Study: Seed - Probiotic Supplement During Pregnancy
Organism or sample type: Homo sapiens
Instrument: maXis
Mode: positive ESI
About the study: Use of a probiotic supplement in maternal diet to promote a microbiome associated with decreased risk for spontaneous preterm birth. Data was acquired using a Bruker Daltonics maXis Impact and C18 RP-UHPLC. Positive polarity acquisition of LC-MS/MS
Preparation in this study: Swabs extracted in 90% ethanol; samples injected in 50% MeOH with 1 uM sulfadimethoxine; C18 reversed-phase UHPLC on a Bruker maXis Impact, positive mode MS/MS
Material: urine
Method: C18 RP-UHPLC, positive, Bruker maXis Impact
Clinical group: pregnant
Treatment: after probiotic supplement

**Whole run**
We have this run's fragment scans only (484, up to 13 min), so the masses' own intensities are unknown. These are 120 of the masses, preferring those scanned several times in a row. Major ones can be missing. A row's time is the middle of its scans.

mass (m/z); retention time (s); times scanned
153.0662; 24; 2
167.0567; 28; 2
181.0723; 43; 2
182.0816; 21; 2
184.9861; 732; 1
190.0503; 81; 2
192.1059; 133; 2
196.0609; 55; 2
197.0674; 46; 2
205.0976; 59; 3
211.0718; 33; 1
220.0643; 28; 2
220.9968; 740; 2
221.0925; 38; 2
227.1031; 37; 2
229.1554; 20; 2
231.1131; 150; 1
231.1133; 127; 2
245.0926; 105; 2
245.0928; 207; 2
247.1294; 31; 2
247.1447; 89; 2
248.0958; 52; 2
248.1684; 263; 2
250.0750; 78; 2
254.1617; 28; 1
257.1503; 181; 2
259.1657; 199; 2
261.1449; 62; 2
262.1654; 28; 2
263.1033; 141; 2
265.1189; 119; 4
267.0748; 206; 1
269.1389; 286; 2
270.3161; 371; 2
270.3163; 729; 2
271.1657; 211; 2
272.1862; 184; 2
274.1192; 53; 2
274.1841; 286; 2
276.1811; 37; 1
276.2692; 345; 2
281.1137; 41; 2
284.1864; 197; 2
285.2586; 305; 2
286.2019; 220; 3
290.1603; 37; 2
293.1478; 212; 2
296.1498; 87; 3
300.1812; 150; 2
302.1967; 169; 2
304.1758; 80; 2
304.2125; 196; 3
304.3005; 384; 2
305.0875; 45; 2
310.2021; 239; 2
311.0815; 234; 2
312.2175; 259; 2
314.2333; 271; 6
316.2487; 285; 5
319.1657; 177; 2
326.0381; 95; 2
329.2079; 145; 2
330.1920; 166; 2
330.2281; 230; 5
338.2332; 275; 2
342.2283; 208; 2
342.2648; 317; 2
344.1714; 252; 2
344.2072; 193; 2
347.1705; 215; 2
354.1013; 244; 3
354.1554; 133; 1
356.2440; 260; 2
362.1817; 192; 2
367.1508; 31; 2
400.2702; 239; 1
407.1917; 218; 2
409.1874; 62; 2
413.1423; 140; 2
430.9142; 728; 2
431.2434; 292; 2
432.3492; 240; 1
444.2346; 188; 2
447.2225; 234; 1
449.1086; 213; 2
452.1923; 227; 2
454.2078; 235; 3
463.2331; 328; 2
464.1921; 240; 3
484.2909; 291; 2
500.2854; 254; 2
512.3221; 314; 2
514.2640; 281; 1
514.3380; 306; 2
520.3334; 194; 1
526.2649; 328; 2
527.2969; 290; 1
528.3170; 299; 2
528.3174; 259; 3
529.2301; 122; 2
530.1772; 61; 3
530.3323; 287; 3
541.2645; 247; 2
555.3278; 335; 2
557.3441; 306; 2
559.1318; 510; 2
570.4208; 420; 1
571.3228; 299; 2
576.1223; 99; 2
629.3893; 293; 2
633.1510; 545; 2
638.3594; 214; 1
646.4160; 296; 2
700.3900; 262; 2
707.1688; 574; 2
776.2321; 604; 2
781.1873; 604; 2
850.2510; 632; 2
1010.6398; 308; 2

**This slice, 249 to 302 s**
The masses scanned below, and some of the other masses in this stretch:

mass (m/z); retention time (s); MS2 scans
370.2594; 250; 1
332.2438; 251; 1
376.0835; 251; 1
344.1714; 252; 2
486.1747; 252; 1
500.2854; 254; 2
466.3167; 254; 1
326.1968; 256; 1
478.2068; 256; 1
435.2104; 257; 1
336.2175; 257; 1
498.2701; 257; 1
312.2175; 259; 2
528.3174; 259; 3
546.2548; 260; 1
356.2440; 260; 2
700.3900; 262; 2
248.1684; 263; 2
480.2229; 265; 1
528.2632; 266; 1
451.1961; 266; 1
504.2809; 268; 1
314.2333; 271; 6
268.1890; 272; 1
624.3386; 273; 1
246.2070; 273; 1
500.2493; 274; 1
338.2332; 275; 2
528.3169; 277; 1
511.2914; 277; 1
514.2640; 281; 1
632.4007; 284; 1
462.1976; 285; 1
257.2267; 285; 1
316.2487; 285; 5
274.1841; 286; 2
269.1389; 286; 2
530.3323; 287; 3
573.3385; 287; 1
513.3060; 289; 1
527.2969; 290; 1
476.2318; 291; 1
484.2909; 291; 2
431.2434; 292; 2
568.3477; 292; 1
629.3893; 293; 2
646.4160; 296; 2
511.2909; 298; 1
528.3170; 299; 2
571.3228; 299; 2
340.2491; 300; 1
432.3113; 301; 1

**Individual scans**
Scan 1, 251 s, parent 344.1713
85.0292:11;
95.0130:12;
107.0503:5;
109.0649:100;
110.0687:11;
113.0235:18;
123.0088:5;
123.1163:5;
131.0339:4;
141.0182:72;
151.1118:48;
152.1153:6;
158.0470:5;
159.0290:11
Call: Tentatively Cc1ccc(C(C)C)c(OC2OC(C(=O)O)C(O)C(O)C2O)c1 or a related isomer (C16H22O7, [M+NH4]+).
Candidates for C16H22O7 [M+NH4]+, with the chance of each:
- 15% Cc1ccc(C(C)C)c(OC2OC(C(=O)O)C(O)C(O)C2O)c1
- 85% none of these
Assigned peaks:
- m/z 159.0290 C6H7O5+
- m/z 151.1118 C10H15O+
- m/z 141.0182 C6H5O4+
- m/z 131.0339 C5H7O4+
- m/z 123.1163 C9H15+
- m/z 113.0235 C5H5O3+
- m/z 109.0649 C7H9O+
- m/z 107.0503 C7H7O+
- m/z 95.0130 C5H3O2+
- m/z 85.0292 C4H5O2+

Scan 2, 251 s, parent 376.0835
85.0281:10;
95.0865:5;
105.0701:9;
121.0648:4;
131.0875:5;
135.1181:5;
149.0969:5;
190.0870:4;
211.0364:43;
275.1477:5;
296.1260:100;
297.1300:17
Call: Ion C16H19NNaO6S+, likely [M+Na]+ of C16H19NO6S; structure open. This ion alone may not settle the call.
Assigned peaks:
- m/z 296.1260 C16H19NNaO3+ loss of SO3
- m/z 211.0364 C11H8NaO3+
- m/z 190.0870 C11H12NO2+
- m/z 149.0969 C10H13O+
- m/z 135.1181 C10H15+
- m/z 121.0648 C8H9O+
- m/z 105.0701 C8H9+
- m/z 95.0865 C7H11+
- m/z 85.0281 C4H5O2+

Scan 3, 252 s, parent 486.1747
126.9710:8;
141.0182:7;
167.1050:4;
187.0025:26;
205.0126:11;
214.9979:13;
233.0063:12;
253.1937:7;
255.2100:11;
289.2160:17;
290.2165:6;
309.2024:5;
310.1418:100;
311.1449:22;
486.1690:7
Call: Ion C23H29NNaO9+, likely [M+Na]+ of C23H29NO9; structure open. This ion alone may not settle the call.
Assigned peaks:
- m/z 486.1690 C23H29NNaO9+ precursor
- m/z 310.1418 C17H21NNaO3+
- m/z 233.0063 C9H6NaO6+
- m/z 167.1050 C8H16NaO2+
- m/z 141.0182 C6H5O4+

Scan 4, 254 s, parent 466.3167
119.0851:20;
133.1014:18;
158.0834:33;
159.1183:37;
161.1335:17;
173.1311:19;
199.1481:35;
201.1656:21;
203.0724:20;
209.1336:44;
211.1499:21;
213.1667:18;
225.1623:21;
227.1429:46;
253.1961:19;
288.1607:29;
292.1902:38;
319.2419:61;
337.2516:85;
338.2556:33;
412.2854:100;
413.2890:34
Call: [M+H]+ of C26H43NO6; best candidate, uncertain: glycocholic acid, CC(CCC(=O)NCC(=O)O)C1CCC2C3C(O)CC4CC(O)CCC4(C)C3CC(O)C12C.

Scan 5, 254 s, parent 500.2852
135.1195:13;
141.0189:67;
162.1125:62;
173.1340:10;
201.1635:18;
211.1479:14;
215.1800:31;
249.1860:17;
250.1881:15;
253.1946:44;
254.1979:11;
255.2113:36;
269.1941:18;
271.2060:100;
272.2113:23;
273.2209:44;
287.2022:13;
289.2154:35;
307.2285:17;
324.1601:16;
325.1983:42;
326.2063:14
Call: Ion formula probably C25H42NO9+. This scan alone may not settle the call.
Assigned peaks:
- m/z 273.2209 C19H29O+
- m/z 271.2060 C19H27O+
- m/z 255.2113 C19H27+
- m/z 249.1860 C16H25O2+
- m/z 215.1800 C16H23+
- m/z 211.1479 C16H19+
- m/z 201.1635 C15H21+
- m/z 162.1125 C7H16NO3+
- m/z 141.0189 C6H5O4+

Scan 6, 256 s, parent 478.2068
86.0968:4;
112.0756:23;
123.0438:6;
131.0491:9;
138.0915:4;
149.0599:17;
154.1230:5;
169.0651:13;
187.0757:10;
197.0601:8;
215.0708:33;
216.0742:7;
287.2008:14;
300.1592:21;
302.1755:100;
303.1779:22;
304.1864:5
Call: Ion formula probably C24H32NO9+. This scan alone may not settle the call.
Assigned peaks:
- m/z 302.1755 C18H24NO3+
- m/z 300.1592 C18H22NO3+
- m/z 287.2008 C19H27O2+
- m/z 215.0708 C13H11O3+
- m/z 197.0601 C13H9O2+
- m/z 187.0757 C12H11O2+
- m/z 169.0651 C12H9O+
- m/z 154.1230 C9H16NO+
- m/z 149.0599 C9H9O2+
- m/z 138.0915 C8H12NO+
- m/z 131.0491 C9H7O+
- m/z 123.0438 C7H7O2+
- m/z 112.0756 C6H10NO+
- m/z 86.0968 C5H12N+

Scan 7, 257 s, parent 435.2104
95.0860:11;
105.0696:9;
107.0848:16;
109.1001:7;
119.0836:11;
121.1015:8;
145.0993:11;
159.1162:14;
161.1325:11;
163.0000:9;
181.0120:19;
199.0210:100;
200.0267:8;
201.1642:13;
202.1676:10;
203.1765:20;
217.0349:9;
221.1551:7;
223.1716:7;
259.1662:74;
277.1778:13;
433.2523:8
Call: Small ions: 161.1325 C12H17+, 121.1015 C9H13+, 105.0696 C8H9+, 95.0860 C7H11+. No confident formula. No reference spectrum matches.

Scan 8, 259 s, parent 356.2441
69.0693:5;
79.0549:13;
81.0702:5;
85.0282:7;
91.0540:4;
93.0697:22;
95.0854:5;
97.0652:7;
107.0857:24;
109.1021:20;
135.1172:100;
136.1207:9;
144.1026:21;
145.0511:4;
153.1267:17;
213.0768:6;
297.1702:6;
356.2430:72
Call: Ion C19H34NO5+, likely [M+H]+ of C19H33NO5; structure open.
Assigned peaks:
- m/z 356.2430 C19H34NO5+ precursor
- m/z 297.1702 C16H25O5+ loss of C3H9N
- m/z 213.0768 C10H13O5+
- m/z 144.1026 C7H14NO2+
- m/z 135.1172 C10H15+
- m/z 109.1021 C8H13+
- m/z 107.0857 C8H11+
- m/z 97.0652 C6H9O+
- m/z 95.0854 C7H11+
- m/z 93.0697 C7H9+
- m/z 91.0540 C7H7+
- m/z 85.0282 C4H5O2+
- m/z 81.0702 C6H9+
- m/z 79.0549 C6H7+
- m/z 69.0693 C5H9+

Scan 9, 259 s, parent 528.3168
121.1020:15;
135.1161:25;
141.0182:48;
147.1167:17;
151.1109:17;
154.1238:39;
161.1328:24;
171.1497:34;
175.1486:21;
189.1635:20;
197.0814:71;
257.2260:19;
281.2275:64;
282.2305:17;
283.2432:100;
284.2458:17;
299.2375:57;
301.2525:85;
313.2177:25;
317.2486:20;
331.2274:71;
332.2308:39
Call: Ion formula probably C27H46NO9+. This scan alone may not settle the call.
Assigned peaks:
- m/z 331.2274 C21H31O3+
- m/z 317.2486 C21H33O2+
- m/z 301.2525 C21H33O+
- m/z 299.2375 C21H31O+
- m/z 283.2432 C21H31+
- m/z 281.2275 C21H29+
- m/z 257.2260 C19H29+
- m/z 197.0814 C10H13O4+
- m/z 189.1635 C14H21+
- m/z 175.1486 C13H19+
- m/z 161.1328 C12H17+
- m/z 154.1238 C9H16NO+
- m/z 147.1167 C11H15+
- m/z 141.0182 C6H5O4+
- m/z 121.1020 C9H13+

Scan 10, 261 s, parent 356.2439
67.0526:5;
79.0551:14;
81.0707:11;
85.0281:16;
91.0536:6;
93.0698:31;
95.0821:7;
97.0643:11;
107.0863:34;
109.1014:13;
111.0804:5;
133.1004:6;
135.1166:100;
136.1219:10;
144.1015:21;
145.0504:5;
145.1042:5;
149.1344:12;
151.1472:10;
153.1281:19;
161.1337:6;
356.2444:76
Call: Composition C19H34NO5+; not identified further.
Assigned peaks:
- m/z 356.2444 C19H34NO5+ precursor
- m/z 161.1337 C12H17+
- m/z 153.1281 C10H17O+
- m/z 145.0504 C6H9O4+
- m/z 144.1015 C7H14NO2+
- m/z 135.1166 C10H15+
- m/z 111.0804 C7H11O+
- m/z 109.1014 C8H13+
- m/z 107.0863 C8H11+
- m/z 97.0643 C6H9O+
- m/z 93.0698 C7H9+
- m/z 91.0536 C7H7+
- m/z 85.0281 C4H5O2+
- m/z 81.0707 C6H9+
- m/z 79.0551 C6H7+

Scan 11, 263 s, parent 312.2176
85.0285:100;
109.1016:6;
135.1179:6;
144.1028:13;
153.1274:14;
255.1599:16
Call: Composition C17H30NO4+; not identified further.
Assigned peaks:
- m/z 255.1599 C14H23O4+ loss of C3H7N
- m/z 153.1274 C10H17O+
- m/z 144.1028 C7H14NO2+
- m/z 135.1179 C10H15+
- m/z 109.1016 C8H13+
- m/z 85.0285 C4H5O2+

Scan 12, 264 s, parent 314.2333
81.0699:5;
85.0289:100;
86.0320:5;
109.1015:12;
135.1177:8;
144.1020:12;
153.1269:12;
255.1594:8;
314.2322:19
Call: [M+H]+ of CAR 10:1, C17H31NO4 (rule-based lipid annotation).
Assigned peaks:
- m/z 314.2322 C17H32NO4+ precursor
- m/z 255.1594 C14H23O4+ loss of C3H9N
- m/z 153.1269 C10H17O+
- m/z 144.1020 C7H14NO2+
- m/z 135.1177 C10H15+
- m/z 109.1015 C8H13+
- m/z 85.0289 C4H5O2+
- m/z 81.0699 C6H9+

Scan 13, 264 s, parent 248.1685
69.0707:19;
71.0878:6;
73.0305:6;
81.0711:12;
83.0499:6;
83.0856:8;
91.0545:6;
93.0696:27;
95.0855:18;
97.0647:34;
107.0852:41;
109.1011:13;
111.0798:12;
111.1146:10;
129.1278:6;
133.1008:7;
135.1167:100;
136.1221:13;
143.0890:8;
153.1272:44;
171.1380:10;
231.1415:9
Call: Composition C12H26NO2S+; not identified further. This ion alone may not settle the call.
Assigned peaks:
- m/z 231.1415 C12H23O2S+ loss of NH3
- m/z 171.1380 C10H19O2+ loss of C2H7NS
- m/z 153.1272 C10H17O+
- m/z 143.0890 C8H15S+
- m/z 135.1167 C10H15+
- m/z 133.1008 C10H13+
- m/z 129.1278 C8H17O+
- m/z 111.0798 C7H11O+
- m/z 109.1011 C8H13+
- m/z 107.0852 C8H11+
- m/z 97.0647 C6H9O+
- m/z 95.0855 C7H11+
- m/z 93.0696 C7H9+
- m/z 91.0545 C7H7+
- m/z 83.0856 C6H11+
- m/z 83.0499 C5H7O+
- m/z 69.0707 C5H9+

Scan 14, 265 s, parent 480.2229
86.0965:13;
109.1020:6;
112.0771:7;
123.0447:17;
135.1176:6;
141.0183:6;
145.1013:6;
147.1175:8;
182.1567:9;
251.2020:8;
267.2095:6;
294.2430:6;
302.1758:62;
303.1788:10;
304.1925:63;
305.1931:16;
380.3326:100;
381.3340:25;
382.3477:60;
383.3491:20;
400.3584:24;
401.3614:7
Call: Ion formula probably C24H34NO9+. This scan alone may not settle the call. Some main peaks are unassigned, so the spectrum may be mixed.

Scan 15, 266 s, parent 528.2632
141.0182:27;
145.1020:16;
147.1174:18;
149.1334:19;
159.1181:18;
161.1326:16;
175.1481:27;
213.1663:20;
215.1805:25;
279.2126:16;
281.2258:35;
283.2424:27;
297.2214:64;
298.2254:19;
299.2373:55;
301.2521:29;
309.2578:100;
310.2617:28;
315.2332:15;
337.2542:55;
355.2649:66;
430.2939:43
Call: Ion formula probably C26H42NO8S+. Class: Steroids and steroid derivatives.
Assigned peaks:
- m/z 355.2649 C24H35O2+
- m/z 337.2542 C24H33O+
- m/z 315.2332 C21H31O2+
- m/z 309.2578 C23H33+
- m/z 299.2373 C21H31O+
- m/z 297.2214 C21H29O+
- m/z 283.2424 C21H31+
- m/z 215.1805 C16H23+
- m/z 175.1481 C13H19+
- m/z 161.1326 C12H17+
- m/z 159.1181 C12H15+
- m/z 149.1334 C11H17+
- m/z 147.1174 C11H15+
- m/z 145.1020 C11H13+
- m/z 141.0182 C6H5O4+

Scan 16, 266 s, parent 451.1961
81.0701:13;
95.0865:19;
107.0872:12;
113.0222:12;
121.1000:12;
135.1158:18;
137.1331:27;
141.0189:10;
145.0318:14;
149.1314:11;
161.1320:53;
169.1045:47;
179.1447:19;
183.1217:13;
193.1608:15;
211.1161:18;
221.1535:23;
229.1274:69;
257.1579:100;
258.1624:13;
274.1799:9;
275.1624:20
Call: Composition C21H32NaO9+; not identified further. This scan alone may not settle the call.

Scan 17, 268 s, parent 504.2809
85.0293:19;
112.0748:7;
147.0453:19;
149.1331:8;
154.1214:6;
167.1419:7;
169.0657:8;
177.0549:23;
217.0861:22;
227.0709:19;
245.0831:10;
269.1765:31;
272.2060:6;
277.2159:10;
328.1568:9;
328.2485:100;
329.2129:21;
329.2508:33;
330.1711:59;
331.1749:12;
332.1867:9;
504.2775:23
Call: Losses from the precursor: C6H8O6 to 328.2485. Small ions: 149.1331 C11H17+. No confident formula. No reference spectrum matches.

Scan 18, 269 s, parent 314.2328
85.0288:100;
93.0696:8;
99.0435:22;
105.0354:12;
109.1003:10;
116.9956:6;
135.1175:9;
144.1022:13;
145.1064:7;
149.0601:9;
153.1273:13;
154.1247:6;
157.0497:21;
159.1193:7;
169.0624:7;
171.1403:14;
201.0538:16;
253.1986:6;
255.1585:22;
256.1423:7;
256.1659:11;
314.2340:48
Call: acylcarnitine; CAR 10:1; C17H31NO4; [M+H]+.
Assigned peaks:
- m/z 314.2340 C17H32NO4+ precursor
- m/z 157.0497 C7H9O4+
- m/z 153.1273 C10H17O+
- m/z 149.0601 C9H9O2+
- m/z 144.1022 C7H14NO2+
- m/z 135.1175 C10H15+
- m/z 99.0435 C5H7O2+
- m/z 93.0696 C7H9+
- m/z 85.0288 C4H5O2+

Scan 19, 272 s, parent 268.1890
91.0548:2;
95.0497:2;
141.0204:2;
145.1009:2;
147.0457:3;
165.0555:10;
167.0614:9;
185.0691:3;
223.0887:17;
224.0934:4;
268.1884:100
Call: Composition C13H27NNaO3+; not identified further. This ion alone may not settle the call.

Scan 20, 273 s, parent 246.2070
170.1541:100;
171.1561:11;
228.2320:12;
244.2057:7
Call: Ion C13H28NO3+, likely [M+H]+ of C13H27NO3; structure open.
Assigned peaks:
- m/z 170.1541 C10H20NO+ loss of C3H8O2

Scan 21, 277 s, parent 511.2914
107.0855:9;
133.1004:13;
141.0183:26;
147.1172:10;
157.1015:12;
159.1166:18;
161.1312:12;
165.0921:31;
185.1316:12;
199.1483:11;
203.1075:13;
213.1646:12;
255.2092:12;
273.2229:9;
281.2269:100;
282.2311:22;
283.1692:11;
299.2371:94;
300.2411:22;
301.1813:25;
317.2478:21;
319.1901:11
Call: Ion C27H43O9+, likely [M+H]+ of C27H42O9; structure open.
Assigned peaks:
- m/z 319.1901 C19H27O4+
- m/z 317.2478 C21H33O2+
- m/z 301.1813 C19H25O3+
- m/z 299.2371 C21H31O+
- m/z 281.2269 C21H29+
- m/z 213.1646 C16H21+
- m/z 203.1075 C13H15O2+
- m/z 199.1483 C15H19+
- m/z 165.0921 C10H13O2+
- m/z 159.1166 C12H15+
- m/z 157.1015 C12H13+
- m/z 147.1172 C11H15+
- m/z 141.0183 C6H5O4+
- m/z 107.0855 C8H11+

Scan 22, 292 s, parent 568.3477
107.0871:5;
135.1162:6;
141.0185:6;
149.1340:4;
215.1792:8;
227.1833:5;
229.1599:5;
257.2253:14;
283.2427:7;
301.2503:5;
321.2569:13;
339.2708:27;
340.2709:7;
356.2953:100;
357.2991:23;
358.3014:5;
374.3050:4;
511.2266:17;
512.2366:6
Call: Ion C30H50NO9+, likely [M+H]+ of C30H49NO9; structure open.
Candidates for C30H49NO9 [M+H]+, with the chance of each:
- 18% CC(CCC(N)=O)C1CCC2C3CCC4CC(OC5OC(C(=O)O)C(O)C(O)C5O)CCC4(C)C3CC(O)C12C (in silico)
- 82% none of these
Assigned peaks:
- m/z 374.3050 C24H40NO2+
- m/z 356.2953 C24H38NO+
- m/z 283.2427 C21H31+
- m/z 229.1599 C16H21O+
- m/z 215.1792 C16H23+
- m/z 141.0185 C6H5O4+
- m/z 135.1162 C10H15+

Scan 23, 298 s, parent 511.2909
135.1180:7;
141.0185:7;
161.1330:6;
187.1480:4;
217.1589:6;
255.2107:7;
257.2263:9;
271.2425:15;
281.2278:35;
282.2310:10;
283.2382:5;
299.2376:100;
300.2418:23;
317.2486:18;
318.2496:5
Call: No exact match. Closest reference: Cholic acid glucuronide, CC(CCC(=O)O)C1CCC2C3C(O)CC4CC(OC5OC(C(=O)O)C(O)C(O)C5O)CCC4(C)C3CC(O)C12C ([M+H-H2O]+ 567.3164), shifted by -56.0262 (-C3H4O). That gives C27H43O9+. The scaffold is a hypothesis.
Assigned peaks:
- m/z 317.2486 C21H33O2+
- m/z 299.2376 C21H31O+
- m/z 281.2278 C21H29+
- m/z 255.2107 C19H27+
- m/z 217.1589 C15H21O+
- m/z 187.1480 C14H19+
- m/z 161.1330 C12H17+

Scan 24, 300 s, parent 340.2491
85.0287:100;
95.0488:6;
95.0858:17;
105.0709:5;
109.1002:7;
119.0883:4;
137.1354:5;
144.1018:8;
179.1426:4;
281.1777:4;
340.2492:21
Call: Composition C19H34NO4+; not identified further. Class: Fatty Acyls.
Assigned peaks:
- m/z 340.2492 C19H34NO4+ precursor
- m/z 179.1426 C12H19O+
- m/z 144.1018 C7H14NO2+
- m/z 105.0709 C8H9+
- m/z 95.0858 C7H11+
- m/z 95.0488 C6H7O+
- m/z 85.0287 C4H5O2+

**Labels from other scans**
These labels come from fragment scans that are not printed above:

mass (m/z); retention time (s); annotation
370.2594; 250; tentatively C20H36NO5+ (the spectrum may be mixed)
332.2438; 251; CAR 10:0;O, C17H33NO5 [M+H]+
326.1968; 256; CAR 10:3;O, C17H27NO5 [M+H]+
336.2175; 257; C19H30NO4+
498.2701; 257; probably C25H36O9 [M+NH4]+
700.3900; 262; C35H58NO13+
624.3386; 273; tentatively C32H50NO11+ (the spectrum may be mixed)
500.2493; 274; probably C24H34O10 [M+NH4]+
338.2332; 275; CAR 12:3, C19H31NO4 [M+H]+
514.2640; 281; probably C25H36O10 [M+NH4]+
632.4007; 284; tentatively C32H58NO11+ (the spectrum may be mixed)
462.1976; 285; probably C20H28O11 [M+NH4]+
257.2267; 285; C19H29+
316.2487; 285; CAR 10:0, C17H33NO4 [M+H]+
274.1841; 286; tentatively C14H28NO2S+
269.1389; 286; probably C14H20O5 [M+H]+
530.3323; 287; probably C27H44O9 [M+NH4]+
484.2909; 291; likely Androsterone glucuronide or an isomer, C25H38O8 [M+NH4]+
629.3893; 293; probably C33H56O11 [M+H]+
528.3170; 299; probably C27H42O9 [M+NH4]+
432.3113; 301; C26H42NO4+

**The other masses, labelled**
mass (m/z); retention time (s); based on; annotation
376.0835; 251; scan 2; probably C16H19NO6S [M+Na]+
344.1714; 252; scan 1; tentatively Cc1ccc(C(C)C)c(OC2OC(C(=O)O)C(O)C(O)C2O)c1 or an isomer, C16H22O7 [M+NH4]+
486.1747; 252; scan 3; probably C23H29NO9 [M+Na]+
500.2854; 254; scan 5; tentatively C25H42NO9+
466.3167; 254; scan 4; tentatively glycocholic acid, C26H43NO6 [M+H]+
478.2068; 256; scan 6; tentatively C24H32NO9+
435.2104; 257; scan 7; not assigned
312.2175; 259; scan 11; C17H30NO4+
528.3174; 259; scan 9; tentatively C27H46NO9+
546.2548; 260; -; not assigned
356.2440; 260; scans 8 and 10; probably C19H33NO5 [M+H]+
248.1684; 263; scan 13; probably C12H26NO2S+
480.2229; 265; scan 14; tentatively C24H34NO9+ (the spectrum may be mixed)
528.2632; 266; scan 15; tentatively C26H42NO8S+
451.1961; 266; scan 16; probably C21H32NaO9+
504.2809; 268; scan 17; not assigned
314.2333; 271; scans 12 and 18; CAR 10:1, C17H31NO4 [M+H]+
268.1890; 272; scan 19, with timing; probably [M+Na]+ of the molecule that gives 246.2070 (C13H27NO3)
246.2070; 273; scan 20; probably C13H27NO3 [M+H]+
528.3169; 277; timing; probably [M+NH4]+ of the molecule that gives 511.2914 (C27H42O9)
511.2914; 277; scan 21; probably C27H42O9 [M+H]+
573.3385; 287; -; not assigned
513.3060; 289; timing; probably [M+H]+ of the molecule that gives 530.3323 (C27H44O9)
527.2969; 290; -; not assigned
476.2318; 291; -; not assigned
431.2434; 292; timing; probably [M+H-2H2O]+ of the molecule that gives 484.2909 (likely Androsterone glucuronide or an isomer)
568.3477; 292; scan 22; probably C30H49NO9 [M+H]+
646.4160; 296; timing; probably [M+NH4]+ of the molecule that gives 629.3893 (C33H56O11)
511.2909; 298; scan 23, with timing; probably [M+H]+ of the molecule that gives 528.3170 (C27H42O9)
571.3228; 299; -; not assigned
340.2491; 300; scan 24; C19H34NO4+

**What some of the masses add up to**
- At 273 s, 2 masses probably come from one molecule, C13H27NO3: 246.2070 [M+H]+ and 268.1890 [M+Na]+.
- At 277 s, 2 masses probably come from one molecule, C27H42O9: 511.2914 [M+H]+ and 528.3169 [M+NH4]+.
- At 287 s, 2 masses probably come from one molecule, C27H44O9: 530.3323 [M+NH4]+ and 513.3060 [M+H]+.
- At 291 s, 2 masses probably come from one molecule, likely Androsterone glucuronide or an isomer (C25H38O8): 484.2909 [M+NH4]+ and 431.2434 [M+H-2H2O]+.
- At 293 s, 2 masses probably come from one molecule, C33H56O11: 629.3893 [M+H]+ and 646.4160 [M+NH4]+.
- At 299 s, 2 masses probably come from one molecule, C27H42O9: 528.3170 [M+NH4]+ and 511.2909 [M+H]+.